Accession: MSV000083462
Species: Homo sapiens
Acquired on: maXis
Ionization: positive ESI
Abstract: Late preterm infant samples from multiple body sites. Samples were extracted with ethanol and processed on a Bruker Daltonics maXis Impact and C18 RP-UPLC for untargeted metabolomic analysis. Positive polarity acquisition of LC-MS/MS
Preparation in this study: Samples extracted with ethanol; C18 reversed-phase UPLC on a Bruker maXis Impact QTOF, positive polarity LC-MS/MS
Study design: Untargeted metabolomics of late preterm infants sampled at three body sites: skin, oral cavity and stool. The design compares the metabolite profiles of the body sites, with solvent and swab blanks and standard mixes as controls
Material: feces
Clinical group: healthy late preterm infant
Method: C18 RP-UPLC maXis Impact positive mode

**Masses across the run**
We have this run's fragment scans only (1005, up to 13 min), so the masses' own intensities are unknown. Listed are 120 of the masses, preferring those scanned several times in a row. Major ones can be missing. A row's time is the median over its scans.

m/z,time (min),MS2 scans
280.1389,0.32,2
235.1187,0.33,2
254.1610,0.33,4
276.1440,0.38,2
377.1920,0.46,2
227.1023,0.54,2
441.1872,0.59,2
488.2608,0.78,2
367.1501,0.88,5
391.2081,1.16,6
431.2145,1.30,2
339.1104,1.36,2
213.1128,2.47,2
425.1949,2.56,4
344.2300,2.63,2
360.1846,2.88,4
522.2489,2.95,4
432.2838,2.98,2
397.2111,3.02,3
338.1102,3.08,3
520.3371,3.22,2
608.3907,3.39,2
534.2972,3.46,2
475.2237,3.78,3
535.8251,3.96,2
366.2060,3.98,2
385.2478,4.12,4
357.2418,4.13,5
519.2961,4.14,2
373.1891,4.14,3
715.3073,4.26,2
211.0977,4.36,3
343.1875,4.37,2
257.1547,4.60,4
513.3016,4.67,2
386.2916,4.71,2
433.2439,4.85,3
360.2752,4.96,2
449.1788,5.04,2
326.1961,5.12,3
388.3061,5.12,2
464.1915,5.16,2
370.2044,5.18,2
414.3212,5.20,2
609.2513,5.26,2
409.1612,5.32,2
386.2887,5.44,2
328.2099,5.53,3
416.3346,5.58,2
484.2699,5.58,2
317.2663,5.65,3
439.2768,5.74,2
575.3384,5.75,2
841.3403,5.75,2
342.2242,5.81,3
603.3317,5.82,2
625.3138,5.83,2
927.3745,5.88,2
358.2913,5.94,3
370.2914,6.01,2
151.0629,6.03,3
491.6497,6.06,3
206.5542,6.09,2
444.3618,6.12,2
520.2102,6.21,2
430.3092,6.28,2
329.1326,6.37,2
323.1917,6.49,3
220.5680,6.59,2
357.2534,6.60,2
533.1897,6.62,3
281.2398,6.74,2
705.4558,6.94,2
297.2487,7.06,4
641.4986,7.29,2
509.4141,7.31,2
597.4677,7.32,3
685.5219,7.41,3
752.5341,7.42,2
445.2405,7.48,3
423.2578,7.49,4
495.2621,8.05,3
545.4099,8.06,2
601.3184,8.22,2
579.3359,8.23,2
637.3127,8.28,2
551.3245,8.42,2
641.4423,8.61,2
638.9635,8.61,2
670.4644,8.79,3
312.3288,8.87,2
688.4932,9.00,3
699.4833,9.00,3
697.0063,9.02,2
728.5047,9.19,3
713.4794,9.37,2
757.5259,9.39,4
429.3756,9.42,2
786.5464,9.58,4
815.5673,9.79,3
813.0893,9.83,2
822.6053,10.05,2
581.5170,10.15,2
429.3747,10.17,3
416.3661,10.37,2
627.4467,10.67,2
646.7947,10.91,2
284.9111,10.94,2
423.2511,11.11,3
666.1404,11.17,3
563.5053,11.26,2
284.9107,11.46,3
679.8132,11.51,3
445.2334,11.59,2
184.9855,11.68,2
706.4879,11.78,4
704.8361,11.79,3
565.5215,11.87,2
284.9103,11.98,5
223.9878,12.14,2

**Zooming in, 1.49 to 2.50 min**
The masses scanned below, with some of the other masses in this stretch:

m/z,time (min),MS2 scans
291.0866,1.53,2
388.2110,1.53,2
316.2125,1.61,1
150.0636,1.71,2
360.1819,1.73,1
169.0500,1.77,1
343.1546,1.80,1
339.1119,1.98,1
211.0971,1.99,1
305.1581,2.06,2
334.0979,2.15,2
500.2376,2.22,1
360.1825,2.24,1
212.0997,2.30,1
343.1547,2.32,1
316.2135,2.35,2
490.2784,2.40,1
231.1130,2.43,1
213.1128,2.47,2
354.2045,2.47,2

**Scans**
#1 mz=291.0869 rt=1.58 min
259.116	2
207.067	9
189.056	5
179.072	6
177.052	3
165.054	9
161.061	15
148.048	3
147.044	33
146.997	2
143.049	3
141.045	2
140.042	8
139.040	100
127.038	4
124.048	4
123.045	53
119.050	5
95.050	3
Likely epicatechin, Oc1cc(O)c2c(c1)OC(c1ccc(O)c(O)c1)C(O)C2 (C15H14O6, [M+H]+). Confidence 0.82.
Chance of each structure for C15H14O6 [M+H]+: epicatechin, Oc1cc(O)c2c(c1)OC(c1ccc(O)c(O)c1)C(O)C2 82%; something else 18%
Peak assignments: m/z 207.067 C11H11O4+ (C4H4O2 lost); m/z 189.056 C11H9O3+; m/z 179.072 C10H11O3+; m/z 165.054 C9H9O3+; m/z 161.061 C10H9O2+; m/z 147.044 C9H7O2+; m/z 139.040 C7H7O3+; m/z 127.038 C6H7O3+; m/z 123.045 C7H7O2+; m/z 119.050 C8H7O+

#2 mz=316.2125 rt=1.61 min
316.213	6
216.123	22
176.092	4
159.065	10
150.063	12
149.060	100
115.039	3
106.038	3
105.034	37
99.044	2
[M+H]+ of C16H29NO5; a weak lead is COC(=O)CCC(=O)OCCN1C(C)(C)CC(O)CC1(C)C or something close to it. A better scan would help confirm this. Confidence 0.52.
Chance of each structure for C16H29NO5 [M+H]+: COC(=O)CCC(=O)OCCN1C(C)(C)CC(O)CC1(C)C 33%; C=C(CC(=O)OC)OOCCN1C(C)(C)CC(O)CC1(C)C 6%; COC(=O)CCC(=O)OCCN1C(C)(C)CCC(O)C1(C)C 4%; something else 57%
Peak assignments: m/z 316.213 precursor; m/z 216.123 C10H18NO4+; m/z 159.065 C7H11O4+; m/z 149.060 C9H9O2+; m/z 105.034 C7H5O+

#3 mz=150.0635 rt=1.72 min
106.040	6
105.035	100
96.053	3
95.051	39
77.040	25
Composition C9H9O2+; not identified further. The selected precursor is its M+1 isotope peak. Confidence 0.97.

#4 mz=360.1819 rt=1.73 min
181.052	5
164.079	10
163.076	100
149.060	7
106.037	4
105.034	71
[M+NH4]+ of C20H22O5; best candidate, uncertain: Di(propylene glycol) dibenzoate, CC(COCC(C)OC(=O)c1ccccc1)OC(=O)c1ccccc1. Confidence 0.63.
Chance of each structure for C20H22O5 [M+NH4]+: Di(propylene glycol) dibenzoate, CC(COCC(C)OC(=O)c1ccccc1)OC(=O)c1ccccc1 63%; 2-(2-benzoyloxypropoxy)propyl benzoate, CC(COC(=O)c1ccccc1)OCC(C)OC(=O)c1ccccc1 14%; 2-(1-benzoyloxypropan-2-yloxy)propyl benzoate, CC(COC(=O)c1ccccc1)OC(C)COC(=O)c1ccccc1 6%; 3-(3-benzoyloxypropoxy)propyl benzoate, O=C(OCCCOCCCOC(=O)c1ccccc1)c1ccccc1 4%; something else 13%
Peak assignments: m/z 181.052 C9H9O4+; m/z 163.076 C10H11O2+; m/z 149.060 C9H9O2+; m/z 105.034 C7H5O+

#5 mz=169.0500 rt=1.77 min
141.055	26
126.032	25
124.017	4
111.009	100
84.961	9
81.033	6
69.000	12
[M+H]+ of C8H8O4; best candidate, uncertain: 2,6-Dimethoxyquinone, COC1=CC(=O)C=C(OC)C1=O. Confidence 0.60. Likely class: Organooxygen compounds.
Chance of each structure for C8H8O4 [M+H]+: 2,6-Dimethoxyquinone, COC1=CC(=O)C=C(OC)C1=O 60%; 2,5-Dimethoxy-1,4-benzoquinone, COC1=CC(=O)C(OC)=CC1=O 14%; 4,5-dimethoxycyclohexa-3,5-diene-1,2-dione, COC1=CC(=O)C(=O)C=C1OC 5%; 3,5-dimethoxycyclohexa-3,5-diene-1,2-dione, COC1=CC(=O)C(=O)C(OC)=C1 4%; something else 17%
Peak assignments: m/z 141.055 C7H9O3+ (CO lost); m/z 111.009 C5H3O3+ (C3H6O lost); m/z 81.033 C5H5O+ (C3H4O3 lost)

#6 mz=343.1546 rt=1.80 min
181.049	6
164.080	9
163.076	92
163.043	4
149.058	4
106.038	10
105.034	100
[M+H]+ of C20H22O5; best candidate, uncertain: Di(propylene glycol) dibenzoate, CC(COCC(C)OC(=O)c1ccccc1)OC(=O)c1ccccc1. Confidence 0.60. Likely class: Benzene and substituted derivatives.
Chance of each structure for C20H22O5 [M+H]+: Di(propylene glycol) dibenzoate, CC(COCC(C)OC(=O)c1ccccc1)OC(=O)c1ccccc1 60%; 2-(2-benzoyloxypropoxy)propyl benzoate, CC(COC(=O)c1ccccc1)OCC(C)OC(=O)c1ccccc1 11%; 3-(3-benzoyloxypropoxy)propyl benzoate, O=C(OCCCOCCCOC(=O)c1ccccc1)c1ccccc1 10%; 2-(1-benzoyloxypropan-2-yloxy)propyl benzoate, CC(COC(=O)c1ccccc1)OC(C)COC(=O)c1ccccc1 9%; something else 10%
Peak assignments: m/z 181.049 C9H9O4+; m/z 163.076 C10H11O2+; m/z 105.034 C7H5O+

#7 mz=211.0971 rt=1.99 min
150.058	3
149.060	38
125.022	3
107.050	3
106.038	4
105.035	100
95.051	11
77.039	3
Likely 2-(2-Hydroxyethoxy)ethyl benzoate, O=C(OCCOCCO)c1ccccc1 (C11H14O4, [M+H]+). Confidence 0.75. Likely class: Benzene and substituted derivatives.
Chance of each structure for C11H14O4 [M+H]+: 2-(2-Hydroxyethoxy)ethyl benzoate, O=C(OCCOCCO)c1ccccc1 75%; something else 25%
Peak assignments: m/z 149.060 C9H9O2+ (piece *CCOC(=O)c1ccccc1); m/z 105.035 C7H5O+ benzoyl; m/z 95.051 C6H7O+

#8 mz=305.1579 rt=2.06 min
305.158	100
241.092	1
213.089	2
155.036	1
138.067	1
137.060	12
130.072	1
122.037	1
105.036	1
Likely Hexaethylene glycol, OCCOCCOCCOCCOCCOCCO (C12H26O7, [M+Na]+). Another ion of the same compound would help confirm this. Confidence 0.78.
Peak assignments: m/z 305.158 precursor; m/z 137.060 C8H9O2+; m/z 105.036 C7H5O+

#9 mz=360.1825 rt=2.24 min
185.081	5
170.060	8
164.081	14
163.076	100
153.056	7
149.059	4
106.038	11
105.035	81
[M+NH4]+ of C20H22O5; best candidate, uncertain: Di(propylene glycol) dibenzoate, CC(COCC(C)OC(=O)c1ccccc1)OC(=O)c1ccccc1. Confidence 0.62. Likely class: Benzene and substituted derivatives.
Chance of each structure for C20H22O5 [M+NH4]+: Di(propylene glycol) dibenzoate, CC(COCC(C)OC(=O)c1ccccc1)OC(=O)c1ccccc1 62%; 2-(2-benzoyloxypropoxy)propyl benzoate, CC(COC(=O)c1ccccc1)OCC(C)OC(=O)c1ccccc1 14%; 2-(1-benzoyloxypropan-2-yloxy)propyl benzoate, CC(COC(=O)c1ccccc1)OC(C)COC(=O)c1ccccc1 6%; 3-(3-benzoyloxypropoxy)propyl benzoate, O=C(OCCCOCCCOC(=O)c1ccccc1)c1ccccc1 4%; something else 14%
Peak assignments: m/z 185.081 C9H13O4+; m/z 170.060 C11H8NO+; m/z 163.076 C10H11O2+; m/z 153.056 C8H9O3+; m/z 149.059 C9H9O2+; m/z 105.035 C7H5O+

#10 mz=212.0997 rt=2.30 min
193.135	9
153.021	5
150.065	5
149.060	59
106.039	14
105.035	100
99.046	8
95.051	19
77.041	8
[M+H]+ of C11H14O4; best candidate, uncertain: 2-(2-Hydroxyethoxy)ethyl benzoate, O=C(OCCOCCO)c1ccccc1. The selected precursor is its M+1 isotope peak. Confidence 0.69.

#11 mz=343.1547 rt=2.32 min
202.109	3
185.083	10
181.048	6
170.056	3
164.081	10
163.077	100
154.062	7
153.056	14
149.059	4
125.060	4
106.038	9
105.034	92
[M+H]+ of C20H22O5; best candidate, uncertain: Di(propylene glycol) dibenzoate, CC(COCC(C)OC(=O)c1ccccc1)OC(=O)c1ccccc1. Confidence 0.59.
Chance of each structure for C20H22O5 [M+H]+: Di(propylene glycol) dibenzoate, CC(COCC(C)OC(=O)c1ccccc1)OC(=O)c1ccccc1 59%; 2-(2-benzoyloxypropoxy)propyl benzoate, CC(COC(=O)c1ccccc1)OCC(C)OC(=O)c1ccccc1 11%; 3-(3-benzoyloxypropoxy)propyl benzoate, O=C(OCCCOCCCOC(=O)c1ccccc1)c1ccccc1 10%; 2-(1-benzoyloxypropan-2-yloxy)propyl benzoate, CC(COC(=O)c1ccccc1)OC(C)COC(=O)c1ccccc1 9%; something else 11%
Peak assignments: m/z 185.083 C9H13O4+; m/z 181.048 C9H9O4+; m/z 163.077 C10H11O2+; m/z 153.056 C8H9O3+; m/z 125.060 C7H9O2+; m/z 105.034 C7H5O+

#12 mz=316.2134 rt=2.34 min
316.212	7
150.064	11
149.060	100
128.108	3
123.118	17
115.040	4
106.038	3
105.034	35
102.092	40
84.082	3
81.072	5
Likely formula C16H29NO5 ([M+H]+, ion C16H30NO5+). A better scan would help confirm this. Confidence 0.79.
Chance of each structure for C16H29NO5 [M+H]+: COC(=O)CCC(=O)OCCN1C(C)(C)CC(O)CC1(C)C 9%; CC1(C)CC(OC(=O)CCCC(=O)O)CC(C)(C)N1CCO (in silico) 3%; something else 88%
Peak assignments: m/z 316.212 precursor; m/z 149.060 C9H9O2+; m/z 123.118 C9H15+; m/z 115.040 C5H7O3+; m/z 105.034 C7H5O+; m/z 102.092 C5H12NO+; m/z 81.072 C6H9+

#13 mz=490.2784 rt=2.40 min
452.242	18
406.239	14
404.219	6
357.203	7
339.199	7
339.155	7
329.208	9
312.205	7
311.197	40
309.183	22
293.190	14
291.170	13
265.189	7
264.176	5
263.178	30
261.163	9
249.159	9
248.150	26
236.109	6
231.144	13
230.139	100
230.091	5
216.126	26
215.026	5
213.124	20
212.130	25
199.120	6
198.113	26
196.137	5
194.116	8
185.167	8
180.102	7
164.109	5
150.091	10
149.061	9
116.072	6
Likely formula C22H39N3O9 ([M+H]+, ion C22H40N3O9+). A better scan would help confirm this. Confidence 0.86.
Chance of each structure for C22H39N3O9 [M+H]+: CC(C)CC(NCC(=O)C(O)C(O)C(O)CO)C(=O)NC(C(=O)N1CCCC1C(=O)O)C(C)C (in silico) 8%; CCC(C)C(NCC(=O)C(O)C(O)C(O)CO)C(=O)NC(C(=O)N1CCCC1C(=O)O)C(C)C (in silico) 4%; something else 88%
Peak assignments: m/z 406.239 C21H32N3O5+; m/z 404.219 C21H30N3O5+; m/z 357.203 C17H29N2O6+; m/z 339.199 C15H31O8+; m/z 329.208 C16H29N2O5+; m/z 311.197 C16H27N2O4+; m/z 264.176 C19H22N+; m/z 249.159 C14H21N2O2+; m/z 248.150 C11H22NO5+; m/z 236.109 C16H14NO+; m/z 230.139 C11H20NO4+; m/z 216.126 C10H18NO4+; m/z 213.124 C10H17N2O3+; m/z 212.130 C11H18NO3+; m/z 198.113 C10H16NO3+; m/z 185.167 C10H21N2O+; m/z 180.102 C10H14NO2+; m/z 164.109 C10H14NO+; m/z 150.091 C9H12NO+; m/z 149.061 C9H9O2+; m/z 116.072 C5H10NO2+

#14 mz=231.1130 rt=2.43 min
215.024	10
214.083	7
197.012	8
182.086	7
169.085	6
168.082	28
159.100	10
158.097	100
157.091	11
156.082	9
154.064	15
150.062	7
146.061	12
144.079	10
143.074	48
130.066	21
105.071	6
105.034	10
Likely Tetrahydroharman-3-carboxylic acid, CC1NC(C(=O)O)Cc2c1[nH]c1ccccc21 (C13H14N2O2, [M+H]+). Confidence 0.72.
Chance of each structure for C13H14N2O2 [M+H]+: Tetrahydroharman-3-carboxylic acid, CC1NC(C(=O)O)Cc2c1[nH]c1ccccc21 72%; CC1c2c([nH]c3ccccc23)CNC1C(=O)O 4%; something else 24%
Peak assignments: m/z 168.082 C12H10N+ (CH5NO2 lost); m/z 158.097 C11H12N+ (C2H3NO2 lost); m/z 156.082 C11H10N+ (C2H5NO2 lost); m/z 154.064 C11H8N+ (C2H7NO2 lost); m/z 146.061 C9H8NO+ (C4H7NO lost); m/z 130.066 C9H8N+ indolylmethyl (quinolinium); m/z 105.071 C8H9+; m/z 105.034 C7H5O+

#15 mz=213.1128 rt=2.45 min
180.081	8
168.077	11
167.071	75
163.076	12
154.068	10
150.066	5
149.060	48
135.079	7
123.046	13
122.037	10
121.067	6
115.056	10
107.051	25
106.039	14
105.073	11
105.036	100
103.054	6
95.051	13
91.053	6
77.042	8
Likely formula C11H16O4 ([M+H]+, ion C11H17O4+). Confidence 0.85.
Chance of each structure for C11H16O4 [M+H]+: 4-(3-hydroxypropyl)-2,6-dimethoxyphenol, COc1cc(CCCO)cc(OC)c1O 11%; 2-[2-hydroxyethoxy(phenyl)methoxy]ethanol, OCCOC(OCCO)c1ccccc1 4%; something else 85%
Peak assignments: m/z 167.071 C9H11O3+ (C2H6O lost); m/z 163.076 C10H11O2+; m/z 149.060 C9H9O2+; m/z 123.046 C7H7O2+ (C4H10O2 lost); m/z 121.067 C8H9O+ (C3H8O3 lost); m/z 115.056 C9H7+; m/z 107.051 C7H7O+; m/z 105.036 C7H5O+; m/z 103.054 C8H7+; m/z 95.051 C6H7O+; m/z 91.053 C7H7+

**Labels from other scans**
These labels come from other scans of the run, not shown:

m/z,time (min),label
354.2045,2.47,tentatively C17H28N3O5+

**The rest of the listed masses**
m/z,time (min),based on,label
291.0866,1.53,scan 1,"likely epicatechin, C15H14O6 [M+H]+"
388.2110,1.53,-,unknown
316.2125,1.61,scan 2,"tentatively COC(=O)CCC(=O)OCCN1C(C)(C)CC(O)CC1(C)C or an isomer, C16H29NO5 [M+H]+, usually a lab contaminant"
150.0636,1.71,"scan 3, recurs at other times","perhaps an isotope peak of C9H9O2+ (perhaps background, or a peak's tail)"
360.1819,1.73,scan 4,"tentatively Di(propylene glycol) dibenzoate, C20H22O5 [M+NH4]+, usually a lab contaminant"
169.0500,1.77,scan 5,"tentatively 2,6-Dimethoxyquinone, C8H8O4 [M+H]+"
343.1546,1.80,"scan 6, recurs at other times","tentatively Di(propylene glycol) dibenzoate, C20H22O5 [M+H]+, usually a lab contaminant (perhaps background, or a peak's tail)"
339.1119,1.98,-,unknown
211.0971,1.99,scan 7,"likely 2-(2-Hydroxyethoxy)ethyl benzoate, C11H14O4 [M+H]+, usually a lab contaminant"
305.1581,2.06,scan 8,"likely Hexaethylene glycol, C12H26O7 [M+Na]+, usually a lab contaminant"
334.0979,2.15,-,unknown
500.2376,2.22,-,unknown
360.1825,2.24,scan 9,"tentatively Di(propylene glycol) dibenzoate, C20H22O5 [M+NH4]+, usually a lab contaminant"
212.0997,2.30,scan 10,perhaps an isotope peak of C11H15O4+
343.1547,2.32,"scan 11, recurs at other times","tentatively Di(propylene glycol) dibenzoate, C20H22O5 [M+H]+, usually a lab contaminant (perhaps background, or a peak's tail)"
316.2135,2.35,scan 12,probably C16H29NO5 [M+H]+
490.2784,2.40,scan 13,probably C22H39N3O9 [M+H]+
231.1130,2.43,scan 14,"likely Tetrahydroharman-3-carboxylic acid, C13H14N2O2 [M+H]+"
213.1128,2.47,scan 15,probably C11H16O4 [M+H]+